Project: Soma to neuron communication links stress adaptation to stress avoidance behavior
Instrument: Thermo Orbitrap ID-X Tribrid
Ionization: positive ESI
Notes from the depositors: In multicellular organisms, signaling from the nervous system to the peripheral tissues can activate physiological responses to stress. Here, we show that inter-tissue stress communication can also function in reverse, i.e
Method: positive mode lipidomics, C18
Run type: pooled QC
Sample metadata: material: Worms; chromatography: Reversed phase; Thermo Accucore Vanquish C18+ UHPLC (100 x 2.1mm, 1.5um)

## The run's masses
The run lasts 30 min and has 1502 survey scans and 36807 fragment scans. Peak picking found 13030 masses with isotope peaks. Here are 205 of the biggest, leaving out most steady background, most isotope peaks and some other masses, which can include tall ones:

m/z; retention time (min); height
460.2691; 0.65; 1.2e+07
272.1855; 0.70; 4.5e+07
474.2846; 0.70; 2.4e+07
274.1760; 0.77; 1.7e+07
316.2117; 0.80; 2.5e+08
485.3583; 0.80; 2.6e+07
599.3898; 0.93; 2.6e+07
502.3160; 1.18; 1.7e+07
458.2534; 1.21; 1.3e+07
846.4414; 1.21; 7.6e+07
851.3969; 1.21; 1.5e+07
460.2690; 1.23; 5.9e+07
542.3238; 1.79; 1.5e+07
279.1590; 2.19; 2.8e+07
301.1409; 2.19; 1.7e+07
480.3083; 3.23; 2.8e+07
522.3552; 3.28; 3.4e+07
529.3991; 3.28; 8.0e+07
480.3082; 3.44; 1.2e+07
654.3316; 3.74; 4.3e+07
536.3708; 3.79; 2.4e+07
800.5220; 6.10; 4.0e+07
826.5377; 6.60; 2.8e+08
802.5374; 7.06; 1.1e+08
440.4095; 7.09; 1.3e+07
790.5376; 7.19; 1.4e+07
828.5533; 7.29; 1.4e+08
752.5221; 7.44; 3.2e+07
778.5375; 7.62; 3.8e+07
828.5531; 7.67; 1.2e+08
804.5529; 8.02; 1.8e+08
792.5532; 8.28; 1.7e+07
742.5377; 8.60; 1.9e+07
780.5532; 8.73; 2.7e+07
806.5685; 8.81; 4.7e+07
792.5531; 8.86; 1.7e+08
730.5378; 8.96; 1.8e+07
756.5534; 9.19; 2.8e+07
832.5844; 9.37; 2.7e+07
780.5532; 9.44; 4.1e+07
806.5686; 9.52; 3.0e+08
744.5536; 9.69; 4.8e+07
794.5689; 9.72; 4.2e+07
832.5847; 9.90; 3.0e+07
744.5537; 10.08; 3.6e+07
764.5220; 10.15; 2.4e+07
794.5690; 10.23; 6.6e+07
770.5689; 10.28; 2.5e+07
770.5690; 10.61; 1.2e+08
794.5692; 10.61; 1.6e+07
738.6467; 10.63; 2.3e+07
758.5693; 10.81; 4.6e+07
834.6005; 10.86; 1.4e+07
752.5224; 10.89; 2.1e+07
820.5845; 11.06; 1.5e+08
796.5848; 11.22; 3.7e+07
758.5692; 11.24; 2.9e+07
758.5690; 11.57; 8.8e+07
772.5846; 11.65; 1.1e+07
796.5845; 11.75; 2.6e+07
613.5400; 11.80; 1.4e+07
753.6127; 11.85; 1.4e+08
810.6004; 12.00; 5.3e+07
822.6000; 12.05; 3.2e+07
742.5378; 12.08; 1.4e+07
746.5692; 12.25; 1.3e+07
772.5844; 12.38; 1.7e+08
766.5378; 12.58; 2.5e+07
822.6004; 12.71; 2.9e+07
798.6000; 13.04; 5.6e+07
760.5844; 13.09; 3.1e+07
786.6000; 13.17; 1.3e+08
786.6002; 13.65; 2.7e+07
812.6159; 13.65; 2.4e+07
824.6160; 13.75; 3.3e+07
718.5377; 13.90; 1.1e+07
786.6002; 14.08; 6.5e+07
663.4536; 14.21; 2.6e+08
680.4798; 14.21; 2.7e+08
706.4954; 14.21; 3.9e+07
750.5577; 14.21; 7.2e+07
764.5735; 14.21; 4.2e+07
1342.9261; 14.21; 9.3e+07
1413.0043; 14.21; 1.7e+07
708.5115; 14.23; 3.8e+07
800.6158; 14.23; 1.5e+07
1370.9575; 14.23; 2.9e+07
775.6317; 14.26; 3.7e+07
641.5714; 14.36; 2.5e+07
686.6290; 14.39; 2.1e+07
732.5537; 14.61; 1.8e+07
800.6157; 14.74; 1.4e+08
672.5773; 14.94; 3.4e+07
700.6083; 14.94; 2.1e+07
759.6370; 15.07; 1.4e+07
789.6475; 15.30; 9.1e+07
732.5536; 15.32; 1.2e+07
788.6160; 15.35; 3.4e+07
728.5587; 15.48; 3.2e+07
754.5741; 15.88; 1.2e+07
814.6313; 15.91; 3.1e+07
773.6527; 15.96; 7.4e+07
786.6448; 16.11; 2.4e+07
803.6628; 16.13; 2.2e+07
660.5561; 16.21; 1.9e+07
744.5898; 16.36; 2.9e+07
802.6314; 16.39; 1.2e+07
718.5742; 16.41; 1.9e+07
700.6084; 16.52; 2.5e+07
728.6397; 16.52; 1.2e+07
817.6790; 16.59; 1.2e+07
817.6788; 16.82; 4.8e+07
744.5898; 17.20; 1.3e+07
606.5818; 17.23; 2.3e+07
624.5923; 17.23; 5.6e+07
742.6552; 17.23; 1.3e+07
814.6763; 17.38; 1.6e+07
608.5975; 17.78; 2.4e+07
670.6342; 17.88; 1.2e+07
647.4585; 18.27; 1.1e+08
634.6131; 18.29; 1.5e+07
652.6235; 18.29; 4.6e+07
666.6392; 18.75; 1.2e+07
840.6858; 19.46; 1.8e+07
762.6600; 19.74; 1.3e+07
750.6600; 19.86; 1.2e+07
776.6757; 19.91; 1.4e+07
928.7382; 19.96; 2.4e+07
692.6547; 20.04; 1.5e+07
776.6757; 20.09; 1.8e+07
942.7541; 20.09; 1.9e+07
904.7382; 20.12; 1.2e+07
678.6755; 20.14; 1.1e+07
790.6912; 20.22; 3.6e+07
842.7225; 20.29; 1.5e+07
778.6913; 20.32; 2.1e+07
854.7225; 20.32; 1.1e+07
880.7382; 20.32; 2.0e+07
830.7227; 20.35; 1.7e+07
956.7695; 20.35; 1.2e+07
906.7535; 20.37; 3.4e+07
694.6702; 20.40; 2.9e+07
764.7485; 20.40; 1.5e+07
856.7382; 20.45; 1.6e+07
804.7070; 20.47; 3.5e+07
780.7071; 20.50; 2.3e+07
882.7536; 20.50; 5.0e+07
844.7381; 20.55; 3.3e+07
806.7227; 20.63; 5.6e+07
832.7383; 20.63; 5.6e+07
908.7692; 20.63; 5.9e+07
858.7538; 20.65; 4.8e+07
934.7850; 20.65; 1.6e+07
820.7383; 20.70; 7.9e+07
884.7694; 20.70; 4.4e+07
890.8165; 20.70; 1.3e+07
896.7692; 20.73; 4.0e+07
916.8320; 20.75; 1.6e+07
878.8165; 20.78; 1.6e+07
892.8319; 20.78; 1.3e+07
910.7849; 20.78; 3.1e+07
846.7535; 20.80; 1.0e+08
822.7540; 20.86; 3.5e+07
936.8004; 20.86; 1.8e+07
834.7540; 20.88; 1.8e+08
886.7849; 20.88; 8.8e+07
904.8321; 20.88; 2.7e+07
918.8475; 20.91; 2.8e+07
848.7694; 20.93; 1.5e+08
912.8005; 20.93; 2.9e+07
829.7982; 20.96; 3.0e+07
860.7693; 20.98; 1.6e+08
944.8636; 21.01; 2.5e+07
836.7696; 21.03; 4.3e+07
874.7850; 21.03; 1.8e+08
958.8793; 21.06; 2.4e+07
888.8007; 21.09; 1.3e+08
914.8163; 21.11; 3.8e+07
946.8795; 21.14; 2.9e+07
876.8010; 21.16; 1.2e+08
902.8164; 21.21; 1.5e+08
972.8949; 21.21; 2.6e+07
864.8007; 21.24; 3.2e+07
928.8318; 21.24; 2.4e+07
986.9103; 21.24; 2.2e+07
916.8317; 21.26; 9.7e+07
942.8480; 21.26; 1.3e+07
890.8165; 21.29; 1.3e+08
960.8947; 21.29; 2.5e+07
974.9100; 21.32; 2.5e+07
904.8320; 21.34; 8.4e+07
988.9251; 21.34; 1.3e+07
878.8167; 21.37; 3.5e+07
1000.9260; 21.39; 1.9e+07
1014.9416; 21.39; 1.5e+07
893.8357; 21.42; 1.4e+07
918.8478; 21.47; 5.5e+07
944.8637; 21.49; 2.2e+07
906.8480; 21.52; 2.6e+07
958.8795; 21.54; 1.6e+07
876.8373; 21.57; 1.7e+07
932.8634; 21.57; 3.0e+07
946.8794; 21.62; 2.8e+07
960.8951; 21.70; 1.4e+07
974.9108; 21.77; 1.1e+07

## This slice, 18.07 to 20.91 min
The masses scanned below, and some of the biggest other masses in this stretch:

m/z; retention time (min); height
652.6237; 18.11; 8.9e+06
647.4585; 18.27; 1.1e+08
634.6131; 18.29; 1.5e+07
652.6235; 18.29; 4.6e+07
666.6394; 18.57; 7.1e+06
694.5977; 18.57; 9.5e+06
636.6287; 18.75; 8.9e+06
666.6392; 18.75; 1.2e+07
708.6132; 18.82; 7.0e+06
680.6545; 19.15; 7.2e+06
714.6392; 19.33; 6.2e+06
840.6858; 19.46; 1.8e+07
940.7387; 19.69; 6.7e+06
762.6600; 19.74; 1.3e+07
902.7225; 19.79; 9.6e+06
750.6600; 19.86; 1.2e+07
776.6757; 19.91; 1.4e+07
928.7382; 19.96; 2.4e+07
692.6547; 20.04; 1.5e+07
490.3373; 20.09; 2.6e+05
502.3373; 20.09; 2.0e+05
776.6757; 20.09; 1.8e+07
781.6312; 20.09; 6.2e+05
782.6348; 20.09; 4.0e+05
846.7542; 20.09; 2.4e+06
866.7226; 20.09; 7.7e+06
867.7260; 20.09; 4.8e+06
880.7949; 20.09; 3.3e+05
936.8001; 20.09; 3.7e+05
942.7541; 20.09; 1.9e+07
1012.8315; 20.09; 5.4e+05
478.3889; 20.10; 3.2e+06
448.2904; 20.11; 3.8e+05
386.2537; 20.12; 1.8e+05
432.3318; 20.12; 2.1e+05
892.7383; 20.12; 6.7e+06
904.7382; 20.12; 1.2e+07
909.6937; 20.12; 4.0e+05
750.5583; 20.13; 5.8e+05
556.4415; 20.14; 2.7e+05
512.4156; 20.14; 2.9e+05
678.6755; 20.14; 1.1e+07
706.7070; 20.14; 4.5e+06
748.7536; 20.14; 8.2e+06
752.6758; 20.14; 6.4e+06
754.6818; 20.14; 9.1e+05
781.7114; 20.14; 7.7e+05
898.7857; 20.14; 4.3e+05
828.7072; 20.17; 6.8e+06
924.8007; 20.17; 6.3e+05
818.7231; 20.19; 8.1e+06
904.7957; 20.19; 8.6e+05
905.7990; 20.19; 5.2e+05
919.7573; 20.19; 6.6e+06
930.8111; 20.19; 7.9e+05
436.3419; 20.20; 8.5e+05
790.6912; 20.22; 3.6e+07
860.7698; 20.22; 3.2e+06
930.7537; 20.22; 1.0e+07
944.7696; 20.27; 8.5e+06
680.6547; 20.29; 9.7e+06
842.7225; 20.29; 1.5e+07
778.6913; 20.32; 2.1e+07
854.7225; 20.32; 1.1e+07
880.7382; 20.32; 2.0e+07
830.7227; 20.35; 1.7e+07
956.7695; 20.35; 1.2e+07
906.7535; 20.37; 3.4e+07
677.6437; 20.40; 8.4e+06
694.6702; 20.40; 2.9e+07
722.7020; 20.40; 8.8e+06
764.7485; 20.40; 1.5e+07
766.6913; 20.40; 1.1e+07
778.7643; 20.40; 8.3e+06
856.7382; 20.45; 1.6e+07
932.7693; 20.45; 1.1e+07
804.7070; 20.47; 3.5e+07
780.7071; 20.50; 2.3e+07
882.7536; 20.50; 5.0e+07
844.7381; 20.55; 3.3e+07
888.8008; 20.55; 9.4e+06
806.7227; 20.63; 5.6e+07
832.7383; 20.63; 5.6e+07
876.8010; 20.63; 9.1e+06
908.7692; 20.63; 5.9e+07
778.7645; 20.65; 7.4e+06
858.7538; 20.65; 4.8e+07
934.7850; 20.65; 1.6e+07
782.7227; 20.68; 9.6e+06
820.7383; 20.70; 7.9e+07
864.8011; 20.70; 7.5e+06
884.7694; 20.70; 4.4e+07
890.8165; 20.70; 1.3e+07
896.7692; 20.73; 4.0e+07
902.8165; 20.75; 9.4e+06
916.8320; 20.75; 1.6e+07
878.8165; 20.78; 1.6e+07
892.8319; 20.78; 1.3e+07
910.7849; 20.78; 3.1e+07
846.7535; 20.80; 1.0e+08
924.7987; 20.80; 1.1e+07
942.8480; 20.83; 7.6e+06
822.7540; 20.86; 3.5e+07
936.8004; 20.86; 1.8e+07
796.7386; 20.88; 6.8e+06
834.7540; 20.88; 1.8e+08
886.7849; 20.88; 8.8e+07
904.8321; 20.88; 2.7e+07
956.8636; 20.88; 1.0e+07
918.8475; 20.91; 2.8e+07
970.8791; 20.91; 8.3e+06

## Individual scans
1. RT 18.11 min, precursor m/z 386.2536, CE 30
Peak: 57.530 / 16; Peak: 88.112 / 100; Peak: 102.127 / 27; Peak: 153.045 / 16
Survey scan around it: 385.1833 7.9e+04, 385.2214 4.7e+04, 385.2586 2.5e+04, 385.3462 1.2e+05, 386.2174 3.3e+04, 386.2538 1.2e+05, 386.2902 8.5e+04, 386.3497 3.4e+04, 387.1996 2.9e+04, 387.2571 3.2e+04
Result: Ion formula probably C20H36NO6+. A better scan would help confirm this. (p = 0.88) The spectrum may be mixed.
Peak formulas, by exact mass: 88.112 = C5H14N+; 102.127 = C6H16N+

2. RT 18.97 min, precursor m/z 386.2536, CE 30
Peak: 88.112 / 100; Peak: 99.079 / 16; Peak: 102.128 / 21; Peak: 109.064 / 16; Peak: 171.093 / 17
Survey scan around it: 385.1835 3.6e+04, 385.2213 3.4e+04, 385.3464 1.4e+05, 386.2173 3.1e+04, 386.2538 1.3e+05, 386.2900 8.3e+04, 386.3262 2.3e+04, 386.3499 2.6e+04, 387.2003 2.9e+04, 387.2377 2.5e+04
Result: Ion formula probably C20H36NO6+. A better scan would help confirm this. (p = 0.80) The spectrum may be mixed.
Peak formulas, by exact mass: 88.112 = C5H14N+; 99.079 = C6H11O+; 102.128 = C6H16N+; 109.064 = C7H9O+

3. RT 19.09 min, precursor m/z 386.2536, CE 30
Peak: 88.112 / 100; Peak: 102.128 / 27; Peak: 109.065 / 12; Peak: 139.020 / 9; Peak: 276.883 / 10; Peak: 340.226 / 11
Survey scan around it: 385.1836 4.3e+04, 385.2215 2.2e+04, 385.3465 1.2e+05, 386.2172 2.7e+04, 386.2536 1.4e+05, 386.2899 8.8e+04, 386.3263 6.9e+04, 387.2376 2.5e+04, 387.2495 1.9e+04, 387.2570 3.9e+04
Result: Ion formula probably C20H36NO6+. A better scan would help confirm this. (p = 0.69) The spectrum may be mixed.
Peak formulas, by exact mass: 88.112 = C5H14N+; 102.128 = C6H16N+; 109.065 = C7H9O+

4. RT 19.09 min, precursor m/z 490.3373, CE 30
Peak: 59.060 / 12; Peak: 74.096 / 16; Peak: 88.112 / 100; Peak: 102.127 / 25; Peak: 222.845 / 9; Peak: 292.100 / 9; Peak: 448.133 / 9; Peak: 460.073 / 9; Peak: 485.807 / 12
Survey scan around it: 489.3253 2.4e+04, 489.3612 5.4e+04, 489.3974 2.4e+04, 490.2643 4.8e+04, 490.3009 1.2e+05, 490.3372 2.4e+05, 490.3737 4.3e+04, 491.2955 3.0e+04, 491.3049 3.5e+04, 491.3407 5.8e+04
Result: Ranked ion formulas (unconfirmed): C25H48NO8+, score 0.58. If C25H48NO8+: fragments: 102.127 C6H16N+, 88.112 C5H14N+, 74.096 C4H12N+. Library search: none.

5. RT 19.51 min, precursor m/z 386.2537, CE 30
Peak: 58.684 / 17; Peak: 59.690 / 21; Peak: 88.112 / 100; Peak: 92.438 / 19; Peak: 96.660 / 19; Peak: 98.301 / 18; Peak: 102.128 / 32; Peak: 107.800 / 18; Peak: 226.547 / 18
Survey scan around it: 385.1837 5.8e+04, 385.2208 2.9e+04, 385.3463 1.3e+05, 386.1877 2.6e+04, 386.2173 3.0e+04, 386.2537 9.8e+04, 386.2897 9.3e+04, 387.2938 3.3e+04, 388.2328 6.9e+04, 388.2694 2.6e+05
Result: Ion formula probably C20H36NO6+. A better scan would help confirm this. (p = 0.82) The spectrum may be mixed.
Peak formulas, by exact mass: 88.112 = C5H14N+; 102.128 = C6H16N+

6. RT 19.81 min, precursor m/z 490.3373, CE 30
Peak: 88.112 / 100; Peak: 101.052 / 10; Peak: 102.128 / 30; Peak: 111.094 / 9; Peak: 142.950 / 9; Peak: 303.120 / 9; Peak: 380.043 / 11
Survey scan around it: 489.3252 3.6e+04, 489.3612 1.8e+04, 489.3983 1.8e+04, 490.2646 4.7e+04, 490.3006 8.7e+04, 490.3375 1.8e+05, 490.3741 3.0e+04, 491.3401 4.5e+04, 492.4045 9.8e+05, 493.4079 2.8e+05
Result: Fragments with one fitting formula: 102.128 C6H16N+, 88.112 C5H14N+. Ranked ion formulas (unconfirmed): C25H48NO8+, score 0.59. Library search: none.

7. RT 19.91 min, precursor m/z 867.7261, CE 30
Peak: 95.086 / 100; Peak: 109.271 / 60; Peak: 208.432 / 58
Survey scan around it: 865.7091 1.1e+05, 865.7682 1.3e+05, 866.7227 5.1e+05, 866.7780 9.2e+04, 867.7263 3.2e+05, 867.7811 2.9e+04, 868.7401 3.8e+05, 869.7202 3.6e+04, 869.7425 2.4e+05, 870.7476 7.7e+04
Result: Composition C55H96NO6+; not identified further. What was isolated is the M+1 isotope of that ion.

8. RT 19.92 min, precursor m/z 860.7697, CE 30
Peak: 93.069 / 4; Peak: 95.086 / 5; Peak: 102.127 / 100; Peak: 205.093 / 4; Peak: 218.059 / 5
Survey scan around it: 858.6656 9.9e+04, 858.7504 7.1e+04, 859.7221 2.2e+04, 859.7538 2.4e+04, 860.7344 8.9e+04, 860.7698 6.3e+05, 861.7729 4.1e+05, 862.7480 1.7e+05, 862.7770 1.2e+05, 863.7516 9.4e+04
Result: Ion formula probably C54H102NO6+. (p = 0.89).
Peak formulas, by exact mass: 93.069 = C7H9+; 95.086 = C7H11+

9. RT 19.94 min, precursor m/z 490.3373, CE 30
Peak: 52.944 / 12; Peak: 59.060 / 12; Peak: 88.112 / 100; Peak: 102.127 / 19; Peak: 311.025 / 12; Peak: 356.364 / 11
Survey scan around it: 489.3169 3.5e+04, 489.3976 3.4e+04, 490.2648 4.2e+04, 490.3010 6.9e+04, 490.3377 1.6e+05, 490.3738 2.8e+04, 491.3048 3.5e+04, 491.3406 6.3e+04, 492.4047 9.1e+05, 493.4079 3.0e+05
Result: Fragments with one fitting formula: 102.127 C6H16N+, 88.112 C5H14N+, 59.060 C2H7N2+. Ranked ion formulas (unconfirmed): C25H48NO8+, score 0.49. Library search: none.

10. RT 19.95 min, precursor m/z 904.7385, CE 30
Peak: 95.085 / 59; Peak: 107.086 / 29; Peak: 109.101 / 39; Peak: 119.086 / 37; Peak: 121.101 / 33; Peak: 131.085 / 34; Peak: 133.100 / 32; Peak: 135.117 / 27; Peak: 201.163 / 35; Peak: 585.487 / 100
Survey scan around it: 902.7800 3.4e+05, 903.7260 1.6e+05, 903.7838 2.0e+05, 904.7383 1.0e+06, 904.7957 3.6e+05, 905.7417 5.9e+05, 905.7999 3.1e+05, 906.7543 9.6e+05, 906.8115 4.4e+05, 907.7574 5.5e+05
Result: Lipid: TG 55:9 (C58H94O6, [M+NH4]+).
Peak formulas, by exact mass: 95.085 = C7H11+; 107.086 = C8H11+; 109.101 = C8H13+; 119.086 = C9H11+; 121.101 = C9H13+; 131.085 = C10H11+; 133.100 = C10H13+; 135.117 = C10H15+; 201.163 = C15H21+; 585.487 = C38H65O4+

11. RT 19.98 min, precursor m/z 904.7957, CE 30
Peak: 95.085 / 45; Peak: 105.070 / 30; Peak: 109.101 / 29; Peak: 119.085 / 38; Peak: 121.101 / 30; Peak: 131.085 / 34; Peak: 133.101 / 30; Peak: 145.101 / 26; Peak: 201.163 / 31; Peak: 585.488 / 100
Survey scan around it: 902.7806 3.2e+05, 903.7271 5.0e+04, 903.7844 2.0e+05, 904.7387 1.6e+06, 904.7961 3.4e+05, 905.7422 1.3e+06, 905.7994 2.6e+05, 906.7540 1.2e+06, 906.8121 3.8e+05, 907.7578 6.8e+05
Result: Fragments with one fitting formula: 145.101 C11H13+, 133.101 C10H13+, 131.085 C10H11+, 121.101 C9H13+, 119.085 C9H11+, 109.101 C8H13+, 105.070 C8H9+, 95.085 C7H11+. Formula: undetermined. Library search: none. The spectrum may be mixed.

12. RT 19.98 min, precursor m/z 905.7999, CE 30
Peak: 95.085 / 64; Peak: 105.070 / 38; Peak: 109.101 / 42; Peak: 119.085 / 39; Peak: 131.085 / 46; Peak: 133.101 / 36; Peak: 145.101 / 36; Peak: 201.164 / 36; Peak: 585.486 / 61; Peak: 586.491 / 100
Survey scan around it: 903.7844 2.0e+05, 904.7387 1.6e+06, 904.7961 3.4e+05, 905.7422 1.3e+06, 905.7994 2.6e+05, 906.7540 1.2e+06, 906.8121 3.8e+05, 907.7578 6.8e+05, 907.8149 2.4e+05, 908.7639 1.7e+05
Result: Fragments with one fitting formula: 145.101 C11H13+, 133.101 C10H13+, 131.085 C10H11+, 119.085 C9H11+, 109.101 C8H13+, 105.070 C8H9+, 95.085 C7H11+. Formula: undetermined. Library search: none. The spectrum may be mixed.

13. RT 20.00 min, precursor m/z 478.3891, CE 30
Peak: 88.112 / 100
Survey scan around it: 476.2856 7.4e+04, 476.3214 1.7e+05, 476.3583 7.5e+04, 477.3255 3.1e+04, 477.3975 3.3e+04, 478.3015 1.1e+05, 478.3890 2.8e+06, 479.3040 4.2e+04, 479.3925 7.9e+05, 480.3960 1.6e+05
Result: Composition C29H52NO4+; not identified further. (p = 0.93).
Peak formulas, by exact mass: 88.112 = C5H14N+

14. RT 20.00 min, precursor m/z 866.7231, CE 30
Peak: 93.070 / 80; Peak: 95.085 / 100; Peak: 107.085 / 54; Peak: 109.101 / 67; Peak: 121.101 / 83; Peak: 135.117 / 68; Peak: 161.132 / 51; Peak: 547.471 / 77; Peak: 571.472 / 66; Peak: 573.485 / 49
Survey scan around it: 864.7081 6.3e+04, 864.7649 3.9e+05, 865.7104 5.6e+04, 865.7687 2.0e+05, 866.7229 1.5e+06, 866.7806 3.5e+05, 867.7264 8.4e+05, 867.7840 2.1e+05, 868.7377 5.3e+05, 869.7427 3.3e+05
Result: Composition C55H96NO6+; not identified further. (p = 1.00). Likely class: Glycerolipids.
Peak formulas, by exact mass: 93.070 = C7H9+; 95.085 = C7H11+; 107.085 = C8H11+; 109.101 = C8H13+; 121.101 = C9H13+; 135.117 = C10H15+; 161.132 = C12H17+; 547.471 = C35H63O4+; 571.472 = C37H63O4+

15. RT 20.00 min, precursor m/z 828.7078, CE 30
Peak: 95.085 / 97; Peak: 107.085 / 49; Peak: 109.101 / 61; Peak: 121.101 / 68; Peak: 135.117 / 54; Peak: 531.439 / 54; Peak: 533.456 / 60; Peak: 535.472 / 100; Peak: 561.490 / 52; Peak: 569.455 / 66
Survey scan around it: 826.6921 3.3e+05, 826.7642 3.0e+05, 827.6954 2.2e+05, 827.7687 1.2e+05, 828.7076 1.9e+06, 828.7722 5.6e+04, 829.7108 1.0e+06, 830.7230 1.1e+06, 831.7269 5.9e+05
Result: Level 3: TG 49:5 | C52H90O6 | [M+NH4]+. Sum composition; the individual chains are not resolved.
Peak formulas, by exact mass: 95.085 = C7H11+; 107.085 = C8H11+; 109.101 = C8H13+; 121.101 = C9H13+; 135.117 = C10H15+; 531.439 = C34H59O4+; 533.456 = C34H61O4+; 535.472 = C34H63O4+; 569.455 = C37H61O4+

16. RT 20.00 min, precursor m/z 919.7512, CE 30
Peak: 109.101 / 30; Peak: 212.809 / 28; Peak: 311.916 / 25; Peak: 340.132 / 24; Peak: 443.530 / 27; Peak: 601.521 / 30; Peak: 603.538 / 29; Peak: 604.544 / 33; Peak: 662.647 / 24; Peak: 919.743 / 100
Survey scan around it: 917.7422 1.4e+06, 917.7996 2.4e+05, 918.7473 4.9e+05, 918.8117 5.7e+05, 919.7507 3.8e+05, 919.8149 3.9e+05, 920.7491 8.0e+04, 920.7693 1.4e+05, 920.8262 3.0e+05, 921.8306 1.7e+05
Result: Ion formula probably C58H99N2O6+. This ion alone may not settle the call. (p = 0.77) The spectrum may be mixed.
Peak formulas, by exact mass: 109.101 = C8H13+; 340.132 = C23H18NO2+; 601.521 = C42H67NO+•; 604.544 = C42H70NO+; 662.647 = C46H82N2+•; 919.743 = precursor

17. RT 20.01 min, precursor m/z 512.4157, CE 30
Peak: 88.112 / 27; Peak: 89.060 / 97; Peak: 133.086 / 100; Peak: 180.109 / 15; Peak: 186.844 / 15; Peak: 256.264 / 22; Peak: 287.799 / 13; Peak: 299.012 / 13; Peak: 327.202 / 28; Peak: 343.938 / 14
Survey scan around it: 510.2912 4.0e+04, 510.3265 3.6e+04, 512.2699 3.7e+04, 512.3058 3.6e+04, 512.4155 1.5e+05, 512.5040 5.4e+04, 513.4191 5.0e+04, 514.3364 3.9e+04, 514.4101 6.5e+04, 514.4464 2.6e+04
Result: Ion formula probably C26H58NO8+. (p = 0.75). Likely class: Organooxygen compounds. A better scan would help confirm this.
Peak formulas, by exact mass: 89.060 = C4H9O2+; 133.086 = C6H13O3+

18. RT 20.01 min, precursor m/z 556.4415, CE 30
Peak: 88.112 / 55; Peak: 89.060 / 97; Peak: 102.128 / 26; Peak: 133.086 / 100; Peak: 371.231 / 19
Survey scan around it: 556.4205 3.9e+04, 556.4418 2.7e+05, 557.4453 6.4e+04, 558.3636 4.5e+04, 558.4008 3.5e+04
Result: Composition C28H62NO9+; not identified further. (p = 0.92). Likely class: Organooxygen compounds.
Peak formulas, by exact mass: 89.060 = C4H9O2+; 133.086 = C6H13O3+

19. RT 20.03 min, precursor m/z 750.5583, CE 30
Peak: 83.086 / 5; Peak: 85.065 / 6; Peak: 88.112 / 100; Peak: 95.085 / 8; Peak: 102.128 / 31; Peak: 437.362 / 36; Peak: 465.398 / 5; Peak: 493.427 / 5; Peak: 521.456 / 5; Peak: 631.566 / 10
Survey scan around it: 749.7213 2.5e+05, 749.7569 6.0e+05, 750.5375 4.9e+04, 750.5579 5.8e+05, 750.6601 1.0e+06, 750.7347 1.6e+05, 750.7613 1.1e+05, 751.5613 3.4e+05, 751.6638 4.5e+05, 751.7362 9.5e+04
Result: Fragments with one fitting formula: 102.128 C6H16N+, 95.085 C7H11+, 88.112 C5H14N+, 85.065 C5H9O+. Ranked ion formulas (unconfirmed): C47H77NO4P+, score 0.12. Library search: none. The spectrum may be mixed.

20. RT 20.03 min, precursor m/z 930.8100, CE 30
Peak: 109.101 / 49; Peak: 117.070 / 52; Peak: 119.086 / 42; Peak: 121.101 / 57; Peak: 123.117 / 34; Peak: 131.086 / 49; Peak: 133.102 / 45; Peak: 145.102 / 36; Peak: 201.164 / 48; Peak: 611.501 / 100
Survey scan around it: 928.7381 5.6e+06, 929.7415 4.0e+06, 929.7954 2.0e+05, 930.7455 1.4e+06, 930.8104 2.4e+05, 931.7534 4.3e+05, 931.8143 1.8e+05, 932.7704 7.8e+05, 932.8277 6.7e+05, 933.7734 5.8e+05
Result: Fragments with one fitting formula: 123.117 C9H15+, 121.101 C9H13+, 119.086 C9H11+, 117.070 C9H9+, 109.101 C8H13+. Formula: undetermined. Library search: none. The spectrum may be mixed.

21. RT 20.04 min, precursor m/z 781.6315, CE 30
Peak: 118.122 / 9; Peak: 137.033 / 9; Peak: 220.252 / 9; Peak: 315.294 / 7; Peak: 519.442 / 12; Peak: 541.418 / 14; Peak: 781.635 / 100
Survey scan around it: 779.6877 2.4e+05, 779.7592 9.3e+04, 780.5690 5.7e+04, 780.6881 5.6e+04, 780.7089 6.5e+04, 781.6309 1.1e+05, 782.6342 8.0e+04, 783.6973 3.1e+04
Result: Ion formula probably C48H86NaO6+. A better scan would help confirm this.

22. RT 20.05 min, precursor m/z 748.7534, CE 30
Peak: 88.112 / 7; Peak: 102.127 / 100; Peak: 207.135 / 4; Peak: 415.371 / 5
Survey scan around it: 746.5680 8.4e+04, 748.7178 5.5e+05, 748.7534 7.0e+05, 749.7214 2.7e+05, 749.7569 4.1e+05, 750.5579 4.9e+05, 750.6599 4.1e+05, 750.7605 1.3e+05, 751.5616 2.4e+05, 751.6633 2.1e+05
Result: Ion formula probably C49H98NO3+. A better scan would help confirm this. (p = 0.71).
Peak formulas, by exact mass: 88.112 = C5H14N+; 102.127 = C6H16N+

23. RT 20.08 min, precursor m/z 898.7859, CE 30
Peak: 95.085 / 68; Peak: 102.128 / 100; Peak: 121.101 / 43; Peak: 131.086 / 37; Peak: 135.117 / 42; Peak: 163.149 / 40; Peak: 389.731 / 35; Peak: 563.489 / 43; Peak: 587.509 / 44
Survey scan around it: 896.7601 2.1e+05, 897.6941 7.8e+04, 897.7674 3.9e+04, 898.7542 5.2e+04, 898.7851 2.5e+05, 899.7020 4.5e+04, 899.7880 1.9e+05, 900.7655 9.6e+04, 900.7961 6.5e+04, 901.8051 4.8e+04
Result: Ion formula probably C57H104NO6+. (p = 0.77).
Peak formulas, by exact mass: 95.085 = C7H11+; 121.101 = C9H13+; 131.086 = C10H11+; 135.117 = C10H15+; 563.489 = C35H65NO4+•

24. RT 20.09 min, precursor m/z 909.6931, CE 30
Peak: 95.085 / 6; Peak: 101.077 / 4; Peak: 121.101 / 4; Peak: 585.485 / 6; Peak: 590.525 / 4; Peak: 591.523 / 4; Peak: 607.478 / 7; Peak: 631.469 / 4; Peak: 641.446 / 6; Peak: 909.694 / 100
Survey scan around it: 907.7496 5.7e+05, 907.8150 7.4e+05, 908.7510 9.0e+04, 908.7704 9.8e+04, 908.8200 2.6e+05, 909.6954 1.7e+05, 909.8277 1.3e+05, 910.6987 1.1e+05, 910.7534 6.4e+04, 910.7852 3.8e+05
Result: Comes out with scan 10, and together they fit one molecule, C58H94O6, as [M+NH4]+ there and [M+Na]+ here. So this ion is probably C58H94NaO6+.
Peak formulas, by exact mass: 95.085 = C7H11+; 121.101 = C9H13+; 631.469 = C40H64NaO4+; 909.694 = precursor

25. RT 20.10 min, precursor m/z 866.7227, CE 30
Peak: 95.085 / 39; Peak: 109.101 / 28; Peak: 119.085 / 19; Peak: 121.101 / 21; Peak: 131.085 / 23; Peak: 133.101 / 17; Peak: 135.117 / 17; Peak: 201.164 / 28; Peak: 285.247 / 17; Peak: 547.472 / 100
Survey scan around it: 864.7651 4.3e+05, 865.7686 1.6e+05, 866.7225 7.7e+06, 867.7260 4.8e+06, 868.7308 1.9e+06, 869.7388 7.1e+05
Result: Lipid: TG 52:7 (C55H92O6, [M+NH4]+).
Peak formulas, by exact mass: 95.085 = C7H11+; 109.101 = C8H13+; 119.085 = C9H11+; 121.101 = C9H13+; 131.085 = C10H11+; 133.101 = C10H13+; 135.117 = C10H15+; 201.164 = C15H21+; 547.472 = C35H63O4+

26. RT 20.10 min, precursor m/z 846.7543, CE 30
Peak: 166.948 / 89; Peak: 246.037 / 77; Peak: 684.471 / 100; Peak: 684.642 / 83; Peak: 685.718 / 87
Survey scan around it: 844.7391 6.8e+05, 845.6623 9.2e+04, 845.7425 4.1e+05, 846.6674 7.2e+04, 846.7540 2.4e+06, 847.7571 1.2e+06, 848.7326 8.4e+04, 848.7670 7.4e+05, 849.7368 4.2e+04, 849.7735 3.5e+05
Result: Ion formula probably C53H100NO6+.

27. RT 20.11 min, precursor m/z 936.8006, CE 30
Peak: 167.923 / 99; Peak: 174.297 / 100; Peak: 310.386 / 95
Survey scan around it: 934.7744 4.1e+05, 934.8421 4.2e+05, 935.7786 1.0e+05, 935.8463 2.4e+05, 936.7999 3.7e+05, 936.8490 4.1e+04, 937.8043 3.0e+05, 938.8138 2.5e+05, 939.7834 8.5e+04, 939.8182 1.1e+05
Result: Ion formula probably C60H106NO6+. A better scan would help confirm this. Much of the strong signal is not assigned to this ion.

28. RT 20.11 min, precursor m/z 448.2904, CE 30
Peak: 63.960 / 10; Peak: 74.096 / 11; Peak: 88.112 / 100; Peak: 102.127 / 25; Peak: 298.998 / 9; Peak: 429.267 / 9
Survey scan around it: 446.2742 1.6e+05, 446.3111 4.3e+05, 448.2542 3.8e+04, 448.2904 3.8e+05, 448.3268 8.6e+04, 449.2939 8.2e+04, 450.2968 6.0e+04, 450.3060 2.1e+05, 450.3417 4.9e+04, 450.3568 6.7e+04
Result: Fragments with one fitting formula: 102.127 C6H16N+, 88.112 C5H14N+, 74.096 C4H12N+. Ranked ion formulas (unconfirmed): C22H42NO8+, score 0.69. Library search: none.

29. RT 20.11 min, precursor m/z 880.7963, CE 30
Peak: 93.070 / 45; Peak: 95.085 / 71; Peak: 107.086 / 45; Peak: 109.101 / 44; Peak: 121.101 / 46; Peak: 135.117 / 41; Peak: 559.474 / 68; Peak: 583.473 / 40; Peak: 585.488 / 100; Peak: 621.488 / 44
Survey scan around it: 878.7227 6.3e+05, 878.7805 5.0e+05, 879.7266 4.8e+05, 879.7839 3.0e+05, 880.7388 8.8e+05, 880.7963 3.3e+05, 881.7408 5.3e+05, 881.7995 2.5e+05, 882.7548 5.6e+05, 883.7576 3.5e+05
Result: Fragments with one fitting formula: 135.117 C10H15+, 121.101 C9H13+, 109.101 C8H13+, 107.086 C8H11+, 95.085 C7H11+, 93.070 C7H9+. Formula: undetermined. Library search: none. The spectrum may be mixed.

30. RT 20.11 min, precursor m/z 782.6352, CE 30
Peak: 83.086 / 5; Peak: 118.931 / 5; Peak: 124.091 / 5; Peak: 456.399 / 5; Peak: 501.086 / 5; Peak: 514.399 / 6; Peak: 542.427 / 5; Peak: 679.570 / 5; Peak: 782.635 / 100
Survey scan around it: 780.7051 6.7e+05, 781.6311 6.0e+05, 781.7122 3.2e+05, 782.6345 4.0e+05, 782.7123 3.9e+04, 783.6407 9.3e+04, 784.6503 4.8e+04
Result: Composition C48H86NaO6+; not identified further. What was isolated is the M+1 isotope of that ion.

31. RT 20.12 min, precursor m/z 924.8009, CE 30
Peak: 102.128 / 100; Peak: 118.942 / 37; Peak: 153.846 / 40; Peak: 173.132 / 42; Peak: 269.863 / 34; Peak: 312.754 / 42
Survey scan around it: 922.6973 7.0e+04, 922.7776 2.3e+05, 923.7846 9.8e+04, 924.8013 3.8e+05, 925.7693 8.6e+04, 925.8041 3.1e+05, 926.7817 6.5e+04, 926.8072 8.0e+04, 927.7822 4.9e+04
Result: Ion formula probably C59H106NO6+.

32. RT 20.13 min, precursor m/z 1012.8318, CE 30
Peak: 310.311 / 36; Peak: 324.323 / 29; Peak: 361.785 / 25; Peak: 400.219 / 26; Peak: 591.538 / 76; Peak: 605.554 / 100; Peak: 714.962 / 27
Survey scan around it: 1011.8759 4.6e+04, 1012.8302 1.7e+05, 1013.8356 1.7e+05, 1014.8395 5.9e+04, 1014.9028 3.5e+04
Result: Composition C59H115NO9P+; not identified further. A better scan would help confirm this.

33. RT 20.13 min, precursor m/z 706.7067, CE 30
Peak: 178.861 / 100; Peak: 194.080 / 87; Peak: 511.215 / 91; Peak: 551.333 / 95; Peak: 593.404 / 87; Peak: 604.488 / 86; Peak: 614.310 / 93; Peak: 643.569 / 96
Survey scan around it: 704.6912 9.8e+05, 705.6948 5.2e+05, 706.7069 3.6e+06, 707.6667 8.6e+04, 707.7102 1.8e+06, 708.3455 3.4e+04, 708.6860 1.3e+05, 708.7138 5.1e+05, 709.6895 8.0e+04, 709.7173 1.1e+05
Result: Ion formula probably C46H92NO3+. A better scan would help confirm this. Much of the strong signal is not assigned to this ion.

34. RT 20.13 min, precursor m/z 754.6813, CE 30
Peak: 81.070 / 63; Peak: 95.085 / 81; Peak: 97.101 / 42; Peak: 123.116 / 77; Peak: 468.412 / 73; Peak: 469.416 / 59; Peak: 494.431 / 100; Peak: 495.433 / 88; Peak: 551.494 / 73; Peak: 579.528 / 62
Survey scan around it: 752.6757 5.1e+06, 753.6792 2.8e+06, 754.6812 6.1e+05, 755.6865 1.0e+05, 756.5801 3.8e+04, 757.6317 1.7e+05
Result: Fragments with one fitting formula: 123.116 C9H15+, 97.101 C7H13+, 95.085 C7H11+, 81.070 C6H9+. Formula: undetermined. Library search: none.

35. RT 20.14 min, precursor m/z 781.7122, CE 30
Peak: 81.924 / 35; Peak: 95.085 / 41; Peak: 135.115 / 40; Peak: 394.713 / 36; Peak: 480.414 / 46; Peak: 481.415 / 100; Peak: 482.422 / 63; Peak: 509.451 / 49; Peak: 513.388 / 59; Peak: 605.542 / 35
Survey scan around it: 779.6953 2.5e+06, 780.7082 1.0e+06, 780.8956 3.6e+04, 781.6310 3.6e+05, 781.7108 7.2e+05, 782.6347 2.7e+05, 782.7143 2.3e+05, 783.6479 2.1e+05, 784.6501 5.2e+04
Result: Ion formula probably C48H94NO6+. What was isolated is the M+1 isotope of that ion.

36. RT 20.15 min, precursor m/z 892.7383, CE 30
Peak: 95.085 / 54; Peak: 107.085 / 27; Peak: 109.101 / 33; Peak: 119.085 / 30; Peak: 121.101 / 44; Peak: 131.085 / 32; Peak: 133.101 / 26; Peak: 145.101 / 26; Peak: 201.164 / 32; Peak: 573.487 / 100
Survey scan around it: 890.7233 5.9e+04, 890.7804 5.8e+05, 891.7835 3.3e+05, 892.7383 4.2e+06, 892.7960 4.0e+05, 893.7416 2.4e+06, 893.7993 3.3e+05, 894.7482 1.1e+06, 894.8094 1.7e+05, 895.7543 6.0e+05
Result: Ion formula probably C57H98NO6+.
Peak formulas, by exact mass: 95.085 = C7H11+; 107.085 = C8H11+; 109.101 = C8H13+; 119.085 = C9H11+; 121.101 = C9H13+; 131.085 = C10H11+; 133.101 = C10H13+; 145.101 = C11H13+; 201.164 = C15H21+; 573.487 = C37H65O4+

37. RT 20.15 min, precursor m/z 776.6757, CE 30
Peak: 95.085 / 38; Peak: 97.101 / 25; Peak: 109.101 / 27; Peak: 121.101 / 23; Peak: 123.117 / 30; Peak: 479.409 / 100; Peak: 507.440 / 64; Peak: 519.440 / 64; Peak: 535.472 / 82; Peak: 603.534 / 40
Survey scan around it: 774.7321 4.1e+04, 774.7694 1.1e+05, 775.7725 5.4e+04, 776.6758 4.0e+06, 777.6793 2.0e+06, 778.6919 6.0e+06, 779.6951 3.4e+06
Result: Level 3: TG 45:3 | C48H86O6 | [M+NH4]+. Only the total of carbons and double bonds is known.
Peak formulas, by exact mass: 95.085 = C7H11+; 97.101 = C7H13+; 109.101 = C8H13+; 121.101 = C9H13+; 123.117 = C9H15+; 479.409 = C30H55O4+; 507.440 = C32H59O4+; 519.440 = C33H59O4+; 535.472 = C34H63O4+; 603.534 = C39H71O4+

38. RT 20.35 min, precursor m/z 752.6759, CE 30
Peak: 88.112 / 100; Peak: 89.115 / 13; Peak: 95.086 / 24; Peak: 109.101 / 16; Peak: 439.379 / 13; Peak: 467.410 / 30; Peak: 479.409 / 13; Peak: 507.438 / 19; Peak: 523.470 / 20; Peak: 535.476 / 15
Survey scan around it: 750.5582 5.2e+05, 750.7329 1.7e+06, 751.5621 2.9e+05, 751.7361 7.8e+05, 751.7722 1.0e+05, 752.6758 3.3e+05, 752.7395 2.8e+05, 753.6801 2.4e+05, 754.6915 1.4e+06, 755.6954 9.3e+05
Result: Composition C46H90NO6+; not identified further. (p = 1.00).
Peak formulas, by exact mass: 95.086 = C7H11+; 109.101 = C8H13+; 467.410 = C29H55O4+; 479.409 = C30H55O4+; 523.470 = C33H63O4+

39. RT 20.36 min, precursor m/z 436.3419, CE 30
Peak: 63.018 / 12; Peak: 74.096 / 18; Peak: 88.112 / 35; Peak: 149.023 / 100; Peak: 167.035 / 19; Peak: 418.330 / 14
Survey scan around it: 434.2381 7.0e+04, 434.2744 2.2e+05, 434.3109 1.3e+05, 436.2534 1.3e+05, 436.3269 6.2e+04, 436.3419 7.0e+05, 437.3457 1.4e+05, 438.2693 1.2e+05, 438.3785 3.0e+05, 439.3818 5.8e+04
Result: Composition C26H46NO4+; not identified further. (p = 1.00).
Peak formulas, by exact mass: 149.023 = C8H5O3+; 167.035 = C8H7O4+; 418.330 = C26H44NO3+ (H2O lost)

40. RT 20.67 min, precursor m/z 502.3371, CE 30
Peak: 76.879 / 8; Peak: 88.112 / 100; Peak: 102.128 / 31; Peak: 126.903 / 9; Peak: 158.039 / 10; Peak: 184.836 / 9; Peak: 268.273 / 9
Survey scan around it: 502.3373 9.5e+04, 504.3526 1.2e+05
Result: Fragments with one fitting formula: 102.128 C6H16N+, 88.112 C5H14N+. Ranked ion formulas (unconfirmed): C26H48NO8+, score 0.27. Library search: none.

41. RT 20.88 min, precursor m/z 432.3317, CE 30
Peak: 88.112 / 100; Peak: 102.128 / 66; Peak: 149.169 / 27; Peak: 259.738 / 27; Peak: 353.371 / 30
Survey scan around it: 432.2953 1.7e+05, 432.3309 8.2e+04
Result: Ion formula probably C23H46NO6+. This ion alone may not settle the call. (p = 0.81) The spectrum may be mixed.
Peak formulas, by exact mass: 88.112 = C5H14N+; 102.128 = C6H16N+

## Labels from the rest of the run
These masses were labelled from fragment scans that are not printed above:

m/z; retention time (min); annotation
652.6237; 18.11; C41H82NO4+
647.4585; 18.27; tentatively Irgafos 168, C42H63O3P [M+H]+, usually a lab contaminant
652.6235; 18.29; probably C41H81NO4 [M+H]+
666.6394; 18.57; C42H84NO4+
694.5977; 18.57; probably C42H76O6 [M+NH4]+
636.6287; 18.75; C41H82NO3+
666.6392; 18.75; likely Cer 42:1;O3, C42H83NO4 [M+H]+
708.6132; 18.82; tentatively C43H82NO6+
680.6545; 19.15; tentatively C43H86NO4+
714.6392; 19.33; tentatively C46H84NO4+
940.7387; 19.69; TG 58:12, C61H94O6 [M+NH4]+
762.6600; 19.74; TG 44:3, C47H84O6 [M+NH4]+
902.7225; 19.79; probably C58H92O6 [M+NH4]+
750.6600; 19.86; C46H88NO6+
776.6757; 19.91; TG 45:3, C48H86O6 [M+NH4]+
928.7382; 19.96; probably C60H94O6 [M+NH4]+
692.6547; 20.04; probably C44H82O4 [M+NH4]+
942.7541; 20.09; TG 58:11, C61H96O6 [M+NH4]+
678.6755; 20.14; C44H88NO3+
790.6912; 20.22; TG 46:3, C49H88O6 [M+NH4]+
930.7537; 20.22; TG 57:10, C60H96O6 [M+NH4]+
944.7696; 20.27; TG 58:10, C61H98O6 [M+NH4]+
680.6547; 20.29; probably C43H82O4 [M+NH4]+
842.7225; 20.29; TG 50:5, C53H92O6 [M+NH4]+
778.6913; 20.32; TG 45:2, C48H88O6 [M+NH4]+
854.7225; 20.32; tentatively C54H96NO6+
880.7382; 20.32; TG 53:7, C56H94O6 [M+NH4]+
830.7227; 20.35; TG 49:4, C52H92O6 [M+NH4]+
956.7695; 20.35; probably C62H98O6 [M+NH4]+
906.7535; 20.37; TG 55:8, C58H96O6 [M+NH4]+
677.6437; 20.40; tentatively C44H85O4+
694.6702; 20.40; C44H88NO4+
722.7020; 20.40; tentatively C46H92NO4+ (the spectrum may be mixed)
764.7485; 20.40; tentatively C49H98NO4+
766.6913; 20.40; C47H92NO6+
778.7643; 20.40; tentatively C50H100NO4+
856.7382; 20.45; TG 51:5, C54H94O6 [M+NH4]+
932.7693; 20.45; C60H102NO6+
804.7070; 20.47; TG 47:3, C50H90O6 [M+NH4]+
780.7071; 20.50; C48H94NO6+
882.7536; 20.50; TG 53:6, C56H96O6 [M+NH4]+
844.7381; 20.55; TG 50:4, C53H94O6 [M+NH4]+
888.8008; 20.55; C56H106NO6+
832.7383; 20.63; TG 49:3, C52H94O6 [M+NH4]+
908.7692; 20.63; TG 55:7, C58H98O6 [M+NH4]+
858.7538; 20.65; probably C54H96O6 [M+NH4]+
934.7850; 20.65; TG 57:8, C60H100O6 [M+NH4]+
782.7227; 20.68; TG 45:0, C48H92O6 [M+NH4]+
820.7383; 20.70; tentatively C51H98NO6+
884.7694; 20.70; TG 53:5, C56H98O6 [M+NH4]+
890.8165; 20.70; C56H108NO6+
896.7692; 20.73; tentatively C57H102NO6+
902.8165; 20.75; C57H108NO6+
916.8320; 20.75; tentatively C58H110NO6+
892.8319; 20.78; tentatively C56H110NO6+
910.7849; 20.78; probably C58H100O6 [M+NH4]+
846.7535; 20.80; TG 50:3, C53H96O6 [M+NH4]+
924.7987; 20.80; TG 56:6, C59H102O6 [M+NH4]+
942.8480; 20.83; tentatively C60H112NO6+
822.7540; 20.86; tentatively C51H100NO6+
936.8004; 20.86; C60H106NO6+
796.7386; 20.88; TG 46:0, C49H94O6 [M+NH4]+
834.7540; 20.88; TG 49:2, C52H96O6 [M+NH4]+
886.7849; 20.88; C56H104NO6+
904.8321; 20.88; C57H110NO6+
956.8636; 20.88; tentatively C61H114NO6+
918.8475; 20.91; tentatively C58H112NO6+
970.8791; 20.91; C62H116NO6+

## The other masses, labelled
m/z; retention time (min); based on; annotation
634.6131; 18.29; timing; probably [M+H-H2O]+ of the molecule that gives 652.6235 (C41H81NO4)
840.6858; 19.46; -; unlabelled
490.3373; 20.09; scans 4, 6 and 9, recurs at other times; unlabelled (perhaps background, or a peak's tail)
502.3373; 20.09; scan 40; unlabelled
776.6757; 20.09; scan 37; TG 45:3, C48H86O6 [M+NH4]+
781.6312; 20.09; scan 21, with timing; probably [M+Na]+ of the molecule that gives 776.6757 (TG 45:3)
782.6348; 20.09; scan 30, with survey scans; probably an isotope peak of 781.6312
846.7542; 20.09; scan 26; tentatively C53H100NO6+
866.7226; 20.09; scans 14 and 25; TG 52:7, C55H92O6 [M+NH4]+
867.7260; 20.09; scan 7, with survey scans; probably an isotope peak of 866.7226
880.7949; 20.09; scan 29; unlabelled
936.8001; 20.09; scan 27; tentatively C60H106NO6+ (the spectrum may be mixed)
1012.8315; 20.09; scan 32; probably C59H115NO9P+
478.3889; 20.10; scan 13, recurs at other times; C29H52NO4+ (perhaps background, or a peak's tail)
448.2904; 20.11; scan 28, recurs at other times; unlabelled (perhaps background, or a peak's tail)
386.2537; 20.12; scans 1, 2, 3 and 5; tentatively C20H36NO6+ (the spectrum may be mixed)
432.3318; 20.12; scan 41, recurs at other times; tentatively C23H46NO6+ (the spectrum may be mixed) (perhaps background, or a peak's tail)
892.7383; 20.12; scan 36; tentatively C57H98NO6+
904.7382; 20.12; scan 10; TG 55:9, C58H94O6 [M+NH4]+
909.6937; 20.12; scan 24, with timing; probably [M+Na]+ of the molecule that gives 904.7382 (TG 55:9)
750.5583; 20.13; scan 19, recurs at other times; unlabelled (perhaps background, or a peak's tail)
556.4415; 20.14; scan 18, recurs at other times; C28H62NO9+ (perhaps background, or a peak's tail)
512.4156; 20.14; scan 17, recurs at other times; tentatively C26H58NO8+ (perhaps background, or a peak's tail)
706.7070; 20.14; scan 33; tentatively C46H92NO3+ (the spectrum may be mixed)
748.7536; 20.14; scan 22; tentatively C49H98NO3+
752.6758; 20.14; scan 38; C46H90NO6+
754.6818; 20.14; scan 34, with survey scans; probably an isotope peak of 752.6758
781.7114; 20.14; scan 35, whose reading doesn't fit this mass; unlabelled
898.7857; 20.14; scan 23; tentatively C57H104NO6+
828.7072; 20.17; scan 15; TG 49:5, C52H90O6 [M+NH4]+
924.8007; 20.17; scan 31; tentatively C59H106NO6+
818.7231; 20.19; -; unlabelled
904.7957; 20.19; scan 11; unlabelled
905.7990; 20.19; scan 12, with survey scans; probably an isotope peak of 904.7957
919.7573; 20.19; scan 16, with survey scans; probably an isotope peak of 918.7537, and not the ion that its scan alone suggests
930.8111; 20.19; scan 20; unlabelled
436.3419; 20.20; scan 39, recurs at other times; C26H46NO4+ (perhaps background, or a peak's tail)
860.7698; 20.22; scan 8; tentatively C54H102NO6+
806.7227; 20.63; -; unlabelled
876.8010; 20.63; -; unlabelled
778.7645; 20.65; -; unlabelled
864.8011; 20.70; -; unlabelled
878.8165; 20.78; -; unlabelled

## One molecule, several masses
- At 18.29 min, 2 masses probably come from one molecule, C41H81NO4: 652.6235 [M+H]+ and 634.6131 [M+H-H2O]+.
- At 20.09 min, 2 masses probably come from one molecule, TG 45:3 (C48H86O6): 776.6757 [M+NH4]+ and 781.6312 [M+Na]+.
- At 20.12 min, 2 masses probably come from one molecule, TG 55:9 (C58H94O6): 904.7382 [M+NH4]+ and 909.6937 [M+Na]+.